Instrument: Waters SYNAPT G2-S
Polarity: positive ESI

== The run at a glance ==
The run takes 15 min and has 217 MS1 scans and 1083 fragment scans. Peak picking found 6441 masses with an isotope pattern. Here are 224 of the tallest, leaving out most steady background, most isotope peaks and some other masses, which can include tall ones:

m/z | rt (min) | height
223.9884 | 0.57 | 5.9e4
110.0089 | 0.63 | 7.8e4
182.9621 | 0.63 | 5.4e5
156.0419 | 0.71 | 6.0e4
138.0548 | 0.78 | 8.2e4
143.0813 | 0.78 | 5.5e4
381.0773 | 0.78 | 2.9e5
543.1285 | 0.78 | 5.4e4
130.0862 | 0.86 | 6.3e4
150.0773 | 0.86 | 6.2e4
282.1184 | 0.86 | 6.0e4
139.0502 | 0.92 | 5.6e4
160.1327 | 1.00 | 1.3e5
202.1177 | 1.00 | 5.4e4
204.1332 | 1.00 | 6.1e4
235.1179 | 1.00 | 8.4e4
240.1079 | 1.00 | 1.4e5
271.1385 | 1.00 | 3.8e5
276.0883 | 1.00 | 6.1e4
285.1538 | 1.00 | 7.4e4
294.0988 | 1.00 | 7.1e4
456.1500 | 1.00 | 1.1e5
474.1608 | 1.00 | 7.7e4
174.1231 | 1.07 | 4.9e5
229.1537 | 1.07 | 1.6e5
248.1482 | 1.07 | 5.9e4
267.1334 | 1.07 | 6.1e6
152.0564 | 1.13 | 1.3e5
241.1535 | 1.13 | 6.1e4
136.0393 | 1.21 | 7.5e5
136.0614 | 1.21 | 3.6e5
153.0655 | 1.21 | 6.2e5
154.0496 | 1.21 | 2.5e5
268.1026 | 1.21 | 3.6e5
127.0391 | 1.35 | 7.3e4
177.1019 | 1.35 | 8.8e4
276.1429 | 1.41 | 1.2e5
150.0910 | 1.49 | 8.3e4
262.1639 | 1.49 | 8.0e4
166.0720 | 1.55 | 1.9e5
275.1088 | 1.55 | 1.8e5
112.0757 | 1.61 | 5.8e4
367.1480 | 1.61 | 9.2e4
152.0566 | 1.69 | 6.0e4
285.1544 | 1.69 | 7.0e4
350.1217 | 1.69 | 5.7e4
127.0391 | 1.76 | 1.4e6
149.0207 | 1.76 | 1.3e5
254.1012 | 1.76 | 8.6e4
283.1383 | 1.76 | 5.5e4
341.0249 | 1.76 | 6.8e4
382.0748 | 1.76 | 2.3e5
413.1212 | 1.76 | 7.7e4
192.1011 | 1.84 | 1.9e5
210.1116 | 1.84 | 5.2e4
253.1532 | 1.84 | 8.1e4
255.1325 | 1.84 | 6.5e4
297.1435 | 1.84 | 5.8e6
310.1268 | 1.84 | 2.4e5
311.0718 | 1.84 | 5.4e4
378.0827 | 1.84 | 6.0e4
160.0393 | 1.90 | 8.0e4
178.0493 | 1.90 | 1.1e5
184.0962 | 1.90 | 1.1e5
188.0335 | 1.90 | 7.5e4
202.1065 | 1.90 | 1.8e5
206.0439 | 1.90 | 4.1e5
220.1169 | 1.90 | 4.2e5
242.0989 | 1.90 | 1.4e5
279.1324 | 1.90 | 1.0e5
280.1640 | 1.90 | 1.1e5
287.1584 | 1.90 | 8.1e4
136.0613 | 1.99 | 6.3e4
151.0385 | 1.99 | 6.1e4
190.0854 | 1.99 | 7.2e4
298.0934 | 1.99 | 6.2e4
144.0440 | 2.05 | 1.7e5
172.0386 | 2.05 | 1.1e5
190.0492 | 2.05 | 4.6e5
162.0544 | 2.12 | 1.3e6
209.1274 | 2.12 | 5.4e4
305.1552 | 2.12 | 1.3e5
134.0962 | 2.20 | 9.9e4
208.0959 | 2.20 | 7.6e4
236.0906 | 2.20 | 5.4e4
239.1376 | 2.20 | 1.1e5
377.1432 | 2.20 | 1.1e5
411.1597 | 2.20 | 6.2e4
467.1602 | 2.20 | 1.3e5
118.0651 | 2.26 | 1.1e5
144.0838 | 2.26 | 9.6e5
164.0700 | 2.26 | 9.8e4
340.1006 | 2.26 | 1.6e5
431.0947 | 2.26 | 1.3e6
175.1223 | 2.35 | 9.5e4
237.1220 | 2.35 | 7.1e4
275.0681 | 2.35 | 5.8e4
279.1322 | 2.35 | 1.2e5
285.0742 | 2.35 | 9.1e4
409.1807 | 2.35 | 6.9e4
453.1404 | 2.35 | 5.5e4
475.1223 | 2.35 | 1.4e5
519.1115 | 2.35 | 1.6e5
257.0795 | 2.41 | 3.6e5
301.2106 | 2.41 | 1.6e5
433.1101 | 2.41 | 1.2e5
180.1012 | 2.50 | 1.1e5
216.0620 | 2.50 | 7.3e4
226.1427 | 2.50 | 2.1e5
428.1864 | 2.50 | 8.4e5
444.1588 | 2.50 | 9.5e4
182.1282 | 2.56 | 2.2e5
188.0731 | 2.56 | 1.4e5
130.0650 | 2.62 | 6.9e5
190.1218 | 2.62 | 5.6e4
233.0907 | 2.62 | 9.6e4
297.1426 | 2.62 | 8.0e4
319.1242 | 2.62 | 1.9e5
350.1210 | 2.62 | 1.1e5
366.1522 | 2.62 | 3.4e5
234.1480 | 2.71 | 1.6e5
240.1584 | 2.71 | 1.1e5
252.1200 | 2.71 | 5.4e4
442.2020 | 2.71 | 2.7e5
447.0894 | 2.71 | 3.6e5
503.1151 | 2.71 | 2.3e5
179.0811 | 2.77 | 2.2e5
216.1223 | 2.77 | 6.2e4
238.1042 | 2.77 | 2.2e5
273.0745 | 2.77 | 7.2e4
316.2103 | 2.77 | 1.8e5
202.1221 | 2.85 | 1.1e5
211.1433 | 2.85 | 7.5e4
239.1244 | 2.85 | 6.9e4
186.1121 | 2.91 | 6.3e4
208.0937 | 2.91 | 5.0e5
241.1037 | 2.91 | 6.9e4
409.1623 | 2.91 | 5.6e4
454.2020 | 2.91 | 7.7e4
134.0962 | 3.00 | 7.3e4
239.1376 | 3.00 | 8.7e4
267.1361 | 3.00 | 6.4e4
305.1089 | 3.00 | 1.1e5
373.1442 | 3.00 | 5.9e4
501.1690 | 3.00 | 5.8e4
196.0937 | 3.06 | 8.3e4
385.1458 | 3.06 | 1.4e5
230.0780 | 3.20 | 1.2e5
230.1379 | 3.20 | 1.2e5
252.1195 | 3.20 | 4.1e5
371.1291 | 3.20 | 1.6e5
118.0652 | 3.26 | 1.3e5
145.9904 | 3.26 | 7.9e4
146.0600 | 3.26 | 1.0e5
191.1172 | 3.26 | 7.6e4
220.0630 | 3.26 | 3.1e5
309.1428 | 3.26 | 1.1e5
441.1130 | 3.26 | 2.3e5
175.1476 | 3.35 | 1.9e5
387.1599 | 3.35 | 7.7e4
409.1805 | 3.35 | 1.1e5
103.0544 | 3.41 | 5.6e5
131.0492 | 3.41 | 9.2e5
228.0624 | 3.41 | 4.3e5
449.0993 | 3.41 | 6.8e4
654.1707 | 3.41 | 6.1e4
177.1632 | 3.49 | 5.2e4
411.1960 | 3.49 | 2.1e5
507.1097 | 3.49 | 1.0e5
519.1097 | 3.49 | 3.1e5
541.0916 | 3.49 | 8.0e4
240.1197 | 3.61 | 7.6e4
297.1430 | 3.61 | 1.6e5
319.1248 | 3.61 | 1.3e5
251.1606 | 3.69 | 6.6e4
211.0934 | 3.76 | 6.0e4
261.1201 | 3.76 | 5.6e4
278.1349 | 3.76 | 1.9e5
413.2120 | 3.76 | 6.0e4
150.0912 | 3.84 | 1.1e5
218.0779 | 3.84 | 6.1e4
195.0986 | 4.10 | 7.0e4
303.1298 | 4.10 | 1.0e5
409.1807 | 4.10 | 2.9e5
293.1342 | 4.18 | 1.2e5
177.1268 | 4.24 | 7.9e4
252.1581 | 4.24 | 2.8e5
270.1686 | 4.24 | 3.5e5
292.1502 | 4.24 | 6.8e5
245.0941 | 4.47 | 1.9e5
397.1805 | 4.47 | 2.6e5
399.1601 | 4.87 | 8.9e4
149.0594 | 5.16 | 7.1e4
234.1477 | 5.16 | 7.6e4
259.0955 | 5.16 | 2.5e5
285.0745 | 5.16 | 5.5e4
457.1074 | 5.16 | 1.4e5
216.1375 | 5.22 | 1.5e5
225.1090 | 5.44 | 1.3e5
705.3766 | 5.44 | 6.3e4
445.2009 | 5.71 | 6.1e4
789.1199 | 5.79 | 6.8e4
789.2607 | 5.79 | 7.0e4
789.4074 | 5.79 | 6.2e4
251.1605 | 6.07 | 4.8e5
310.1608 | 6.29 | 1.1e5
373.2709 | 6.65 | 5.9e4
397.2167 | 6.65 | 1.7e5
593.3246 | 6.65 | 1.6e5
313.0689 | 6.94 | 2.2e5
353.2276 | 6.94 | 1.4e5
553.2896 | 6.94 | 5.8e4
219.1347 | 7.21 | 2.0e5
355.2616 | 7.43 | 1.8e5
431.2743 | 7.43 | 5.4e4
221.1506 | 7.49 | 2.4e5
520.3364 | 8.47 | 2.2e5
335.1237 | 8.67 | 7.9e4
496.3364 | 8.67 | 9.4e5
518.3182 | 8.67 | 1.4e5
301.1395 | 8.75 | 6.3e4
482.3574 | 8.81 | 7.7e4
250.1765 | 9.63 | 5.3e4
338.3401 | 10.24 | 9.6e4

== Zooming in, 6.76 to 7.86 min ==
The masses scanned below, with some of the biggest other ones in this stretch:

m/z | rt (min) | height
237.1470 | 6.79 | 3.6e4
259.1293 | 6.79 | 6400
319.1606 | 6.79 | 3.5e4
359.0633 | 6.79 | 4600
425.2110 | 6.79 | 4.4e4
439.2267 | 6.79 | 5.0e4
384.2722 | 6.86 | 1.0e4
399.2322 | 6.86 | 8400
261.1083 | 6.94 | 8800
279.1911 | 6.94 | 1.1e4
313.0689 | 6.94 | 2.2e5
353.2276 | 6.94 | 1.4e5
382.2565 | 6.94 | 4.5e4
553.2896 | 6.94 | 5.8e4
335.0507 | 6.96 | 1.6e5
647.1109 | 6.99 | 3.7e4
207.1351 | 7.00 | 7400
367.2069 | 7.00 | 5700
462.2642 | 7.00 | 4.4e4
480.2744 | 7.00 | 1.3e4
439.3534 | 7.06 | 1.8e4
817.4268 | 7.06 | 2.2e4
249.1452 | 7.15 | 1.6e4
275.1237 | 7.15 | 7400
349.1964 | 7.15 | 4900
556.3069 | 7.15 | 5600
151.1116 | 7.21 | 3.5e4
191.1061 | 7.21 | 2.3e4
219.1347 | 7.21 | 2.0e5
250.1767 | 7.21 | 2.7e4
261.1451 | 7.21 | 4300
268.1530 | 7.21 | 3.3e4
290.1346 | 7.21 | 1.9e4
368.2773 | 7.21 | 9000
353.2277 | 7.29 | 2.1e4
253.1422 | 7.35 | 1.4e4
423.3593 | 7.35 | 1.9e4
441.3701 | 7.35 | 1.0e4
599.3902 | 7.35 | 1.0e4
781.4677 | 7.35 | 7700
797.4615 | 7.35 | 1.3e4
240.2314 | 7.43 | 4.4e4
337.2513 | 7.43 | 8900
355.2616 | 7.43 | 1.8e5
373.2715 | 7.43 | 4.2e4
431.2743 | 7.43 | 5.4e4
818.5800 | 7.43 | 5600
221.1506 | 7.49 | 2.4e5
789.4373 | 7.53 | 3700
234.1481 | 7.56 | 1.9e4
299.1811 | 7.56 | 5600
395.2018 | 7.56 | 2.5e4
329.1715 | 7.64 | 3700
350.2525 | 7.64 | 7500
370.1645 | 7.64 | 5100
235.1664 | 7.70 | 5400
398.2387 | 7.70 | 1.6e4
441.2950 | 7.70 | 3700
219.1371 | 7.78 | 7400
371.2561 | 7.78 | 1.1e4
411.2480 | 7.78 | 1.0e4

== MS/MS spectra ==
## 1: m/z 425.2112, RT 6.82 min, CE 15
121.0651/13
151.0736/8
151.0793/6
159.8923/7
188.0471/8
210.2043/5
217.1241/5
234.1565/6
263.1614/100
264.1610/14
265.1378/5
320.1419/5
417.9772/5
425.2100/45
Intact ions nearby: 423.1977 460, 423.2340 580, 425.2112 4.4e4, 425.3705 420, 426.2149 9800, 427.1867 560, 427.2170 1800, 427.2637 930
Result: Precursor loses C6H10O5 to 263.1614. Small ions: 121.0651 C8H9O+.

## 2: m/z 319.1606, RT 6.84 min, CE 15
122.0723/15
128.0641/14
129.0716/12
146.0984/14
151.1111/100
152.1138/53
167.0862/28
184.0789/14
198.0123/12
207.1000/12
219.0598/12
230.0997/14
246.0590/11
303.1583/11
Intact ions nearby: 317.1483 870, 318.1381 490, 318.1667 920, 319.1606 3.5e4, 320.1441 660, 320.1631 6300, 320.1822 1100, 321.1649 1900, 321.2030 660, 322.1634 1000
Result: Unknown.

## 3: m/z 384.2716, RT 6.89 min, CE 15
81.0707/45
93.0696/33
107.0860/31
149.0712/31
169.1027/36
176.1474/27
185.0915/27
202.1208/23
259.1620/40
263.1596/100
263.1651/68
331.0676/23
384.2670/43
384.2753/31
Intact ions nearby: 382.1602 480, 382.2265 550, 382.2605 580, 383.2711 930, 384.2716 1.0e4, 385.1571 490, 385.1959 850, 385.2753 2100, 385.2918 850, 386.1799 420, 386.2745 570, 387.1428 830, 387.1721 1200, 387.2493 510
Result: Small ions: 107.0860 C8H11+, 93.0696 C7H9+, 81.0707 C6H9+.

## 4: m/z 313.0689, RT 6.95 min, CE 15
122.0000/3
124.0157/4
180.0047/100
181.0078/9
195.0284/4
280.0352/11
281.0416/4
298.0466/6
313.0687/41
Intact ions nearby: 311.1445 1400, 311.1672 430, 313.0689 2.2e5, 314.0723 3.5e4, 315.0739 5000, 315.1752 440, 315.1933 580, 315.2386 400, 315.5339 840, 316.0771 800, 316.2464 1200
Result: Ion C17H13O6+, likely [M+H]+ of C17H12O6; structure open.
Assigned peaks:
- m/z 313.0687 C17H13O6+ (precursor)
- m/z 195.0284 C9H7O5+
Candidates for C17H12O6 [M+H]+, with the chance of each:
- Betavulgarin, COc1c2c(cc3occ(-c4ccccc4O)c(=O)c13)OCO2: 0.18
- Irisone A, COc1ccccc1-c1coc2cc3c(c(O)c2c1=O)OCO3: 0.05
- COc1c2c(cc3oc(-c4ccccc4O)cc(=O)c13)OCO2 (in silico): 0.04
- not listed: 0.73

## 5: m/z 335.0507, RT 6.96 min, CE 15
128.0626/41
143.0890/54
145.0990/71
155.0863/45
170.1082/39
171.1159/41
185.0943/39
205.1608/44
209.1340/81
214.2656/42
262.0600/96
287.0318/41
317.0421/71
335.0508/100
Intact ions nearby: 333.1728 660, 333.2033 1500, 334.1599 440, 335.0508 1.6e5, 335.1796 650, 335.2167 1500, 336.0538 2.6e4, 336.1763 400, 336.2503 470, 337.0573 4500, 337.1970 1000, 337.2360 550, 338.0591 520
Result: Composition C17H12NaO6+; not identified further. This ion alone may not settle the call. Some main peaks are unassigned, so the spectrum may be mixed.

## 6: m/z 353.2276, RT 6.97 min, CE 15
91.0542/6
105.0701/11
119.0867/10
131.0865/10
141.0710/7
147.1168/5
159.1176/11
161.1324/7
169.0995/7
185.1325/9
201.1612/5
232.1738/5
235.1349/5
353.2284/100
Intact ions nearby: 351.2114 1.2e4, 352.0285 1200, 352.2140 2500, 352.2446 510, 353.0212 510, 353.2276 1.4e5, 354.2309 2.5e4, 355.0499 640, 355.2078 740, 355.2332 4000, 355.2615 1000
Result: Small ions: 161.1324 C12H17+, 159.1176 C12H15+, 147.1168 C11H15+, 131.0865 C10H11+, 105.0701 C8H9+, 91.0542 C7H7+. Often a marker: 91.0542 (benzyl or tropylium); isomers are possible.

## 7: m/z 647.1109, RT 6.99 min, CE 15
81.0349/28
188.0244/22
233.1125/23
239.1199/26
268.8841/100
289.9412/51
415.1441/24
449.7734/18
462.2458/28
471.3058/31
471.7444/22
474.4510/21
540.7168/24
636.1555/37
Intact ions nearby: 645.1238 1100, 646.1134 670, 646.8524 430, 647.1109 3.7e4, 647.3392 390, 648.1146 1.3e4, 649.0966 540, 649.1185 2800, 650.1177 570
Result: Composition C34H24NaO12+; not identified further. This ion alone may not settle the call. Some main peaks are unassigned, so the spectrum may be mixed.

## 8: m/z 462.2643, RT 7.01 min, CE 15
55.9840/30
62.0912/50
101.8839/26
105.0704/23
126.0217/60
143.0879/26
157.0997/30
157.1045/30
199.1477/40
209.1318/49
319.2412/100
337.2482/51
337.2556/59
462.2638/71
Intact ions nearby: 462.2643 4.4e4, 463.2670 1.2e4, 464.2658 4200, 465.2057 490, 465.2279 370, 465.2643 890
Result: Small ions: 105.0704 C8H9+.

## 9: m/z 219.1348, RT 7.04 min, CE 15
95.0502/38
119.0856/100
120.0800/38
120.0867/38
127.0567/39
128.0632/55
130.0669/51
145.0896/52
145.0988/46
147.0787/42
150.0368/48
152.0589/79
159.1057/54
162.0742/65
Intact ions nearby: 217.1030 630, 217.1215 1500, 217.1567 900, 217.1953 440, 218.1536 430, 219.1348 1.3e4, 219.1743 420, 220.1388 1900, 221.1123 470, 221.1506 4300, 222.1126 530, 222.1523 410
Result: Small ions: 95.0502 C6H7O+.

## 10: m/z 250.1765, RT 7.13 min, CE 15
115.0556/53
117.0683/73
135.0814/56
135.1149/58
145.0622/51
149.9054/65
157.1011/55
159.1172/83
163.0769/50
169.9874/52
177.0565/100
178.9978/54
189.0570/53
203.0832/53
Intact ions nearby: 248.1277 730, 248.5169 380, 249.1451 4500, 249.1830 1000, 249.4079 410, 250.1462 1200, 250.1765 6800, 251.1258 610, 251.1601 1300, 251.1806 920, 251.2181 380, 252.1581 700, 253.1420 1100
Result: Unassigned. The spectrum may be mixed.

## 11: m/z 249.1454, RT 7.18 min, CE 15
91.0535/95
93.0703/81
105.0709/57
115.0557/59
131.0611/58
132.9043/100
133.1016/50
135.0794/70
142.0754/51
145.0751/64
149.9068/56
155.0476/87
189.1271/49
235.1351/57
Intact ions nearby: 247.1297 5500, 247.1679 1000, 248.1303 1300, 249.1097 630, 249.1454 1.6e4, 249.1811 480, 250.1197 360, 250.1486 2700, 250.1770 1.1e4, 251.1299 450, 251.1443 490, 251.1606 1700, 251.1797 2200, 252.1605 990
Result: Small ions: 93.0703 C7H9+.

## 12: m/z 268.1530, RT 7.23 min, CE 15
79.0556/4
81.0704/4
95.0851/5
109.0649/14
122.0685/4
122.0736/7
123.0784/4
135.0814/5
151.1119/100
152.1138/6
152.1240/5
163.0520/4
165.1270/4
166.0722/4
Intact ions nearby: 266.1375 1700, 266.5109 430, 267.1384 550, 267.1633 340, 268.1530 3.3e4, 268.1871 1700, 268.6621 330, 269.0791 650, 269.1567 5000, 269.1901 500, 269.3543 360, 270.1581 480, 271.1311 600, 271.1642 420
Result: Composition C14H22NO4+; not identified further.
Assigned peaks:
- m/z 151.1119 C10H15O+
- m/z 135.0814 C9H11O+
- m/z 109.0649 C7H9O+
- m/z 95.0851 C7H11+

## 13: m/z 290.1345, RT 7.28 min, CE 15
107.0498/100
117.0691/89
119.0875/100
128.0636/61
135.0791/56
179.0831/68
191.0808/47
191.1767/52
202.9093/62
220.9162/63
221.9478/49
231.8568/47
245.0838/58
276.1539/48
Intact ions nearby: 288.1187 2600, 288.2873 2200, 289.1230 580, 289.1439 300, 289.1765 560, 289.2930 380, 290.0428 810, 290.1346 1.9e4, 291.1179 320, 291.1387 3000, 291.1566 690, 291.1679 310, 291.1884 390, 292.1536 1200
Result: Best ion formula, uncertain: C14H21NNaO4+. Some main peaks are unassigned, so the spectrum may be mixed.

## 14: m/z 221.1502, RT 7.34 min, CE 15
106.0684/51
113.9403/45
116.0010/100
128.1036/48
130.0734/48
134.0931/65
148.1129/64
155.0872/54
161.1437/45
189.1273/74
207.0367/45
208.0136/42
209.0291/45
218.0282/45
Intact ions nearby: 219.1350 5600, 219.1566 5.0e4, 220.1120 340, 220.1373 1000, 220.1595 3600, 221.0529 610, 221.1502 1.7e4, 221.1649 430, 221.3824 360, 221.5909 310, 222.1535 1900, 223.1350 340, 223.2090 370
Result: No confident match or formula.

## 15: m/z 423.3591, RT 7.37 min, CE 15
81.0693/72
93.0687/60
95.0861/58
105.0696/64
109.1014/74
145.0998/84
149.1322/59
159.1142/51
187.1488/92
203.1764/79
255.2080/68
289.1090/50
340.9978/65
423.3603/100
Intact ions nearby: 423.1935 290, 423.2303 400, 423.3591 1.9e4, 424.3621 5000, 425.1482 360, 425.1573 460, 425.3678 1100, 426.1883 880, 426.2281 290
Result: Best ion formula, uncertain: C30H47O+. Some main peaks are unassigned, so the spectrum may be mixed.

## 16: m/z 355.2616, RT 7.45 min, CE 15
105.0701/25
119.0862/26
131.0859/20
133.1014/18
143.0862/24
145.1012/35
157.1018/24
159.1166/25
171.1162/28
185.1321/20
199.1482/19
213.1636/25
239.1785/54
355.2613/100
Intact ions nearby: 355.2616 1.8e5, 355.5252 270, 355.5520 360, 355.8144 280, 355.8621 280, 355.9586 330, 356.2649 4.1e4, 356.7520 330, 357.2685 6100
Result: Composition C24H35O2+; not identified further.
Assigned peaks:
- m/z 355.2613 C24H35O2+ (precursor)
- m/z 239.1785 C18H23+
- m/z 213.1636 C16H21+
- m/z 199.1482 C15H19+
- m/z 185.1321 C14H17+
- m/z 171.1162 C13H15+
- m/z 159.1166 C12H15+
- m/z 157.1018 C12H13+
- m/z 145.1012 C11H13+
- m/z 143.0862 C11H11+
- m/z 133.1014 C10H13+
- m/z 131.0859 C10H11+
- m/z 119.0862 C9H11+
- m/z 105.0701 C8H9+

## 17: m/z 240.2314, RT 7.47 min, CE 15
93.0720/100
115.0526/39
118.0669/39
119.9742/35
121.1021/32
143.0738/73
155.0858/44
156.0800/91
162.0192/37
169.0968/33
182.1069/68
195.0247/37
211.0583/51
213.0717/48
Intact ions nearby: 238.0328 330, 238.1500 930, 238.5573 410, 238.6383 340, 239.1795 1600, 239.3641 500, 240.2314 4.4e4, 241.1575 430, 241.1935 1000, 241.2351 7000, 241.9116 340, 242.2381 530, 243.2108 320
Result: Composition C15H30NO+; not identified further. May be an in-source fragment. Some main peaks are unassigned, so the spectrum may be mixed.

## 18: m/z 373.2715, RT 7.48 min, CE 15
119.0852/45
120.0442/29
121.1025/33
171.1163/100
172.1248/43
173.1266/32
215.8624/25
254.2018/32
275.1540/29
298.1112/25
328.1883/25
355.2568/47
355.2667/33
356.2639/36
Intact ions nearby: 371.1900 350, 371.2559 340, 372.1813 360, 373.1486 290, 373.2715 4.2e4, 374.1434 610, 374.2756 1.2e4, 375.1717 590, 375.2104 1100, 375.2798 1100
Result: Best ion formula, uncertain: C24H37O3+. Some main peaks are unassigned, so the spectrum may be mixed.

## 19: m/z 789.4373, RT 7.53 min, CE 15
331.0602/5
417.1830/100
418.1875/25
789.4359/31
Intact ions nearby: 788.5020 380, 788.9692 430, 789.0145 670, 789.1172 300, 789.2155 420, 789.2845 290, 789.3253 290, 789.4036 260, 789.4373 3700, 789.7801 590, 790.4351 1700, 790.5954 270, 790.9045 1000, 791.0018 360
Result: Best ion formula, uncertain: C41H66NaO13+. The spectrum may be mixed.
Assigned peaks:
- m/z 789.4359 C41H66NaO13+ (precursor)
- m/z 331.0602 C20H11O5+

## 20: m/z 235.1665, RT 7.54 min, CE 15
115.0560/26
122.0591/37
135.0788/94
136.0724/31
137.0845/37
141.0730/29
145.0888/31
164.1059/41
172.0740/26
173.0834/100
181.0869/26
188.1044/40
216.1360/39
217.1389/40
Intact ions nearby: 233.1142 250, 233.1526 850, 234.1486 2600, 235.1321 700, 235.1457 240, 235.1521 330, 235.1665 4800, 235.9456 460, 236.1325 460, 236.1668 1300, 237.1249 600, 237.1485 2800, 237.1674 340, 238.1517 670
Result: Unassigned. The spectrum may be mixed.

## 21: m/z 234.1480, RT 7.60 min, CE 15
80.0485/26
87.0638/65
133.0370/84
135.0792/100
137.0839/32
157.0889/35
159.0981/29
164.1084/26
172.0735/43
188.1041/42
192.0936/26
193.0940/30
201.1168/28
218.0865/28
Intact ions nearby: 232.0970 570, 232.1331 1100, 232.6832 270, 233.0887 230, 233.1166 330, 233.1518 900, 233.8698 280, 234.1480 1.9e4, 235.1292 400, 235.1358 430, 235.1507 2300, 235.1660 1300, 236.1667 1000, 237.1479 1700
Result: Best ion formula, uncertain: C14H20NO2+. Some main peaks are unassigned, so the spectrum may be mixed.

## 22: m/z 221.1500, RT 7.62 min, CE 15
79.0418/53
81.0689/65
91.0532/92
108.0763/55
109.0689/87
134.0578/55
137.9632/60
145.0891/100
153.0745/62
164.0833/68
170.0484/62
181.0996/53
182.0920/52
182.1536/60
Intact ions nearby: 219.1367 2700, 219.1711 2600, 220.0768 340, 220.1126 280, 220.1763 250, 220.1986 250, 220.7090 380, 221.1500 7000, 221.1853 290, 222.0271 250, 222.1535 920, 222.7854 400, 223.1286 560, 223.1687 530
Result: No confident match or formula.

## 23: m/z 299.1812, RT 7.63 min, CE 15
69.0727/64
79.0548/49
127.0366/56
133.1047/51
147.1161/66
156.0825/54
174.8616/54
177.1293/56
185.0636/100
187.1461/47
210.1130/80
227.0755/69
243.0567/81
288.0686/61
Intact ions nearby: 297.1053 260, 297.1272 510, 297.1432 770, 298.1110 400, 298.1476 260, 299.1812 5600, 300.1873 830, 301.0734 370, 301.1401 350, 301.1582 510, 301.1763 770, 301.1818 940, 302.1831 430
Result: Small ions: 147.1161 C11H15+, 79.0548 C6H7+.

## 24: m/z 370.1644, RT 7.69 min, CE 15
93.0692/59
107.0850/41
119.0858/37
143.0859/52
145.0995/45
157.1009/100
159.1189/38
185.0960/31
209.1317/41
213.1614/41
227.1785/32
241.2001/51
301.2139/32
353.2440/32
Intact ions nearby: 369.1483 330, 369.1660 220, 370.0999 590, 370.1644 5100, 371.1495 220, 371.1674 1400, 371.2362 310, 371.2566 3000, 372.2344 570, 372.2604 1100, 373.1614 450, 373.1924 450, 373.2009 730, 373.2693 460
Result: Small ions: 157.1009 C12H13+, 143.0859 C11H11+, 119.0858 C9H11+, 107.0850 C8H11+.

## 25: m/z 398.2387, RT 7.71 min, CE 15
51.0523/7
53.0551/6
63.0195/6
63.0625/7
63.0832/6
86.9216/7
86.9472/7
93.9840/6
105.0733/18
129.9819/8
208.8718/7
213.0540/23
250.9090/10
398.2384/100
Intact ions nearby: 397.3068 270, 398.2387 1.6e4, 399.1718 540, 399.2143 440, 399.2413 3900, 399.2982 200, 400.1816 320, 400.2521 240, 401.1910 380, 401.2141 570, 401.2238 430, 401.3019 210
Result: Composition C21H33N3NaO3+; not identified further. This ion alone may not settle the call.

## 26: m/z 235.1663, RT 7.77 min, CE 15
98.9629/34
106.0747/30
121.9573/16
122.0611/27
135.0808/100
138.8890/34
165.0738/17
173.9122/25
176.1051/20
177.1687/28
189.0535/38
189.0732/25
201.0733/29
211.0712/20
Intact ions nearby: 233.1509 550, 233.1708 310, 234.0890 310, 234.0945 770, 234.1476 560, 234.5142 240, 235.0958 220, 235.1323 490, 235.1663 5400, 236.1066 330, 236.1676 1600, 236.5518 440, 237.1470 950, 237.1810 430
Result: Not annotated. The spectrum may be mixed.

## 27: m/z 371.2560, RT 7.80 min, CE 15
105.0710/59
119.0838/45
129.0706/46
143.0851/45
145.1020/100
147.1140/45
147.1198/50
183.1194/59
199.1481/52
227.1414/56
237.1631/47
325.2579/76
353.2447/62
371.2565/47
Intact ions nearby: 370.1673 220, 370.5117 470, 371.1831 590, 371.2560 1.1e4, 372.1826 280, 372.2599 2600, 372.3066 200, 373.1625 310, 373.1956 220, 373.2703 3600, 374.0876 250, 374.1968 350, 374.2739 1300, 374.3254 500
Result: Composition C24H35O3+; not identified further.

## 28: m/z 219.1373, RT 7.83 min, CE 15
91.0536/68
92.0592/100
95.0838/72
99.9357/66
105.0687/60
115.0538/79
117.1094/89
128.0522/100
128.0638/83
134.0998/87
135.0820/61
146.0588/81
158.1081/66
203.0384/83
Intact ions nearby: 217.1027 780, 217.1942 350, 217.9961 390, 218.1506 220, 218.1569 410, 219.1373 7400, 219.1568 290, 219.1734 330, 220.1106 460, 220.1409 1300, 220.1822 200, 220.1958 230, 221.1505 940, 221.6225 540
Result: Best ion formula, uncertain: C14H19O2+. A better scan would help confirm this. Some main peaks are unassigned, so the spectrum may be mixed.

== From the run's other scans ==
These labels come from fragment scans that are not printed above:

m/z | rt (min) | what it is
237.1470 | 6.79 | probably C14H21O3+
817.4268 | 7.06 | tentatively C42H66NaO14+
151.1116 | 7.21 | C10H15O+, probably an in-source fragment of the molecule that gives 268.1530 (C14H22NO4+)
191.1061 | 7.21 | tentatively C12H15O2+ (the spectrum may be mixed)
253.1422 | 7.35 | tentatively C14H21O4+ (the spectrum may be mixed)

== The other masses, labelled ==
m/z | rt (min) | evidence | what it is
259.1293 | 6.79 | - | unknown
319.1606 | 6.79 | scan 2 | unknown
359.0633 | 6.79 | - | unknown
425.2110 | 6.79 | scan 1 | unknown
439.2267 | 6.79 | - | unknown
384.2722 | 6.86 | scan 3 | unknown
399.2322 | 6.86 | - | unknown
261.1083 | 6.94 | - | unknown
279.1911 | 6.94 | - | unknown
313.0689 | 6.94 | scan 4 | probably C17H12O6 [M+H]+
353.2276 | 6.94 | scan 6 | unknown
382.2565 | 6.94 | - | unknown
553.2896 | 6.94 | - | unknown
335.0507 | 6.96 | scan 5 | probably C17H12NaO6+ (the spectrum may be mixed)
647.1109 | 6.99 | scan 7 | probably C34H24NaO12+ (the spectrum may be mixed)
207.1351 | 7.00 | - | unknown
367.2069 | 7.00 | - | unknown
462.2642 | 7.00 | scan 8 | unknown
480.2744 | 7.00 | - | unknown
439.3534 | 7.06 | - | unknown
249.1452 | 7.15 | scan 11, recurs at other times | unknown (perhaps background, or a peak's tail)
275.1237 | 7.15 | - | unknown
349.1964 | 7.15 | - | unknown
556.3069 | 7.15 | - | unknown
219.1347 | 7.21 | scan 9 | unknown
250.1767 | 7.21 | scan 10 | unknown
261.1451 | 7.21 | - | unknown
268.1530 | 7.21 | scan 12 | C14H22NO4+
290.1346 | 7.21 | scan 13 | tentatively C14H21NNaO4+ (the spectrum may be mixed)
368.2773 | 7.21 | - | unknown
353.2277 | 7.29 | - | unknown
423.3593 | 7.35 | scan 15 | tentatively C30H47O+ (the spectrum may be mixed)
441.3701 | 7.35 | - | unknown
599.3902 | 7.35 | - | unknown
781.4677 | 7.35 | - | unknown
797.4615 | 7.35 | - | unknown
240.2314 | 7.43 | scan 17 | probably C15H30NO+ (the spectrum may be mixed)
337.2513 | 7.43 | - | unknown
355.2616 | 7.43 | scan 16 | C24H35O2+
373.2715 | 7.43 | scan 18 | tentatively C24H37O3+ (the spectrum may be mixed)
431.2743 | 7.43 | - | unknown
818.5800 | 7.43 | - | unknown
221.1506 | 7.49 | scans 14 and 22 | unknown
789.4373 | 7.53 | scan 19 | tentatively C41H66NaO13+ (the spectrum may be mixed)
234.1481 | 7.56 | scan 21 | tentatively C14H20NO2+ (the spectrum may be mixed)
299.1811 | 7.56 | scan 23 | unknown
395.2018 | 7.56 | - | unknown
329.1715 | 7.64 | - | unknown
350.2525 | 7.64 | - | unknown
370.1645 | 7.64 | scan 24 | unknown
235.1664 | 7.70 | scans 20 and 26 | unknown
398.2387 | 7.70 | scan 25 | probably C21H33N3NaO3+
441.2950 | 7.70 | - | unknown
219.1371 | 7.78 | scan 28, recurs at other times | tentatively C14H19O2+ (the spectrum may be mixed) (perhaps background, or a peak's tail)
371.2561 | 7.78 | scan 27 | probably C24H35O3+
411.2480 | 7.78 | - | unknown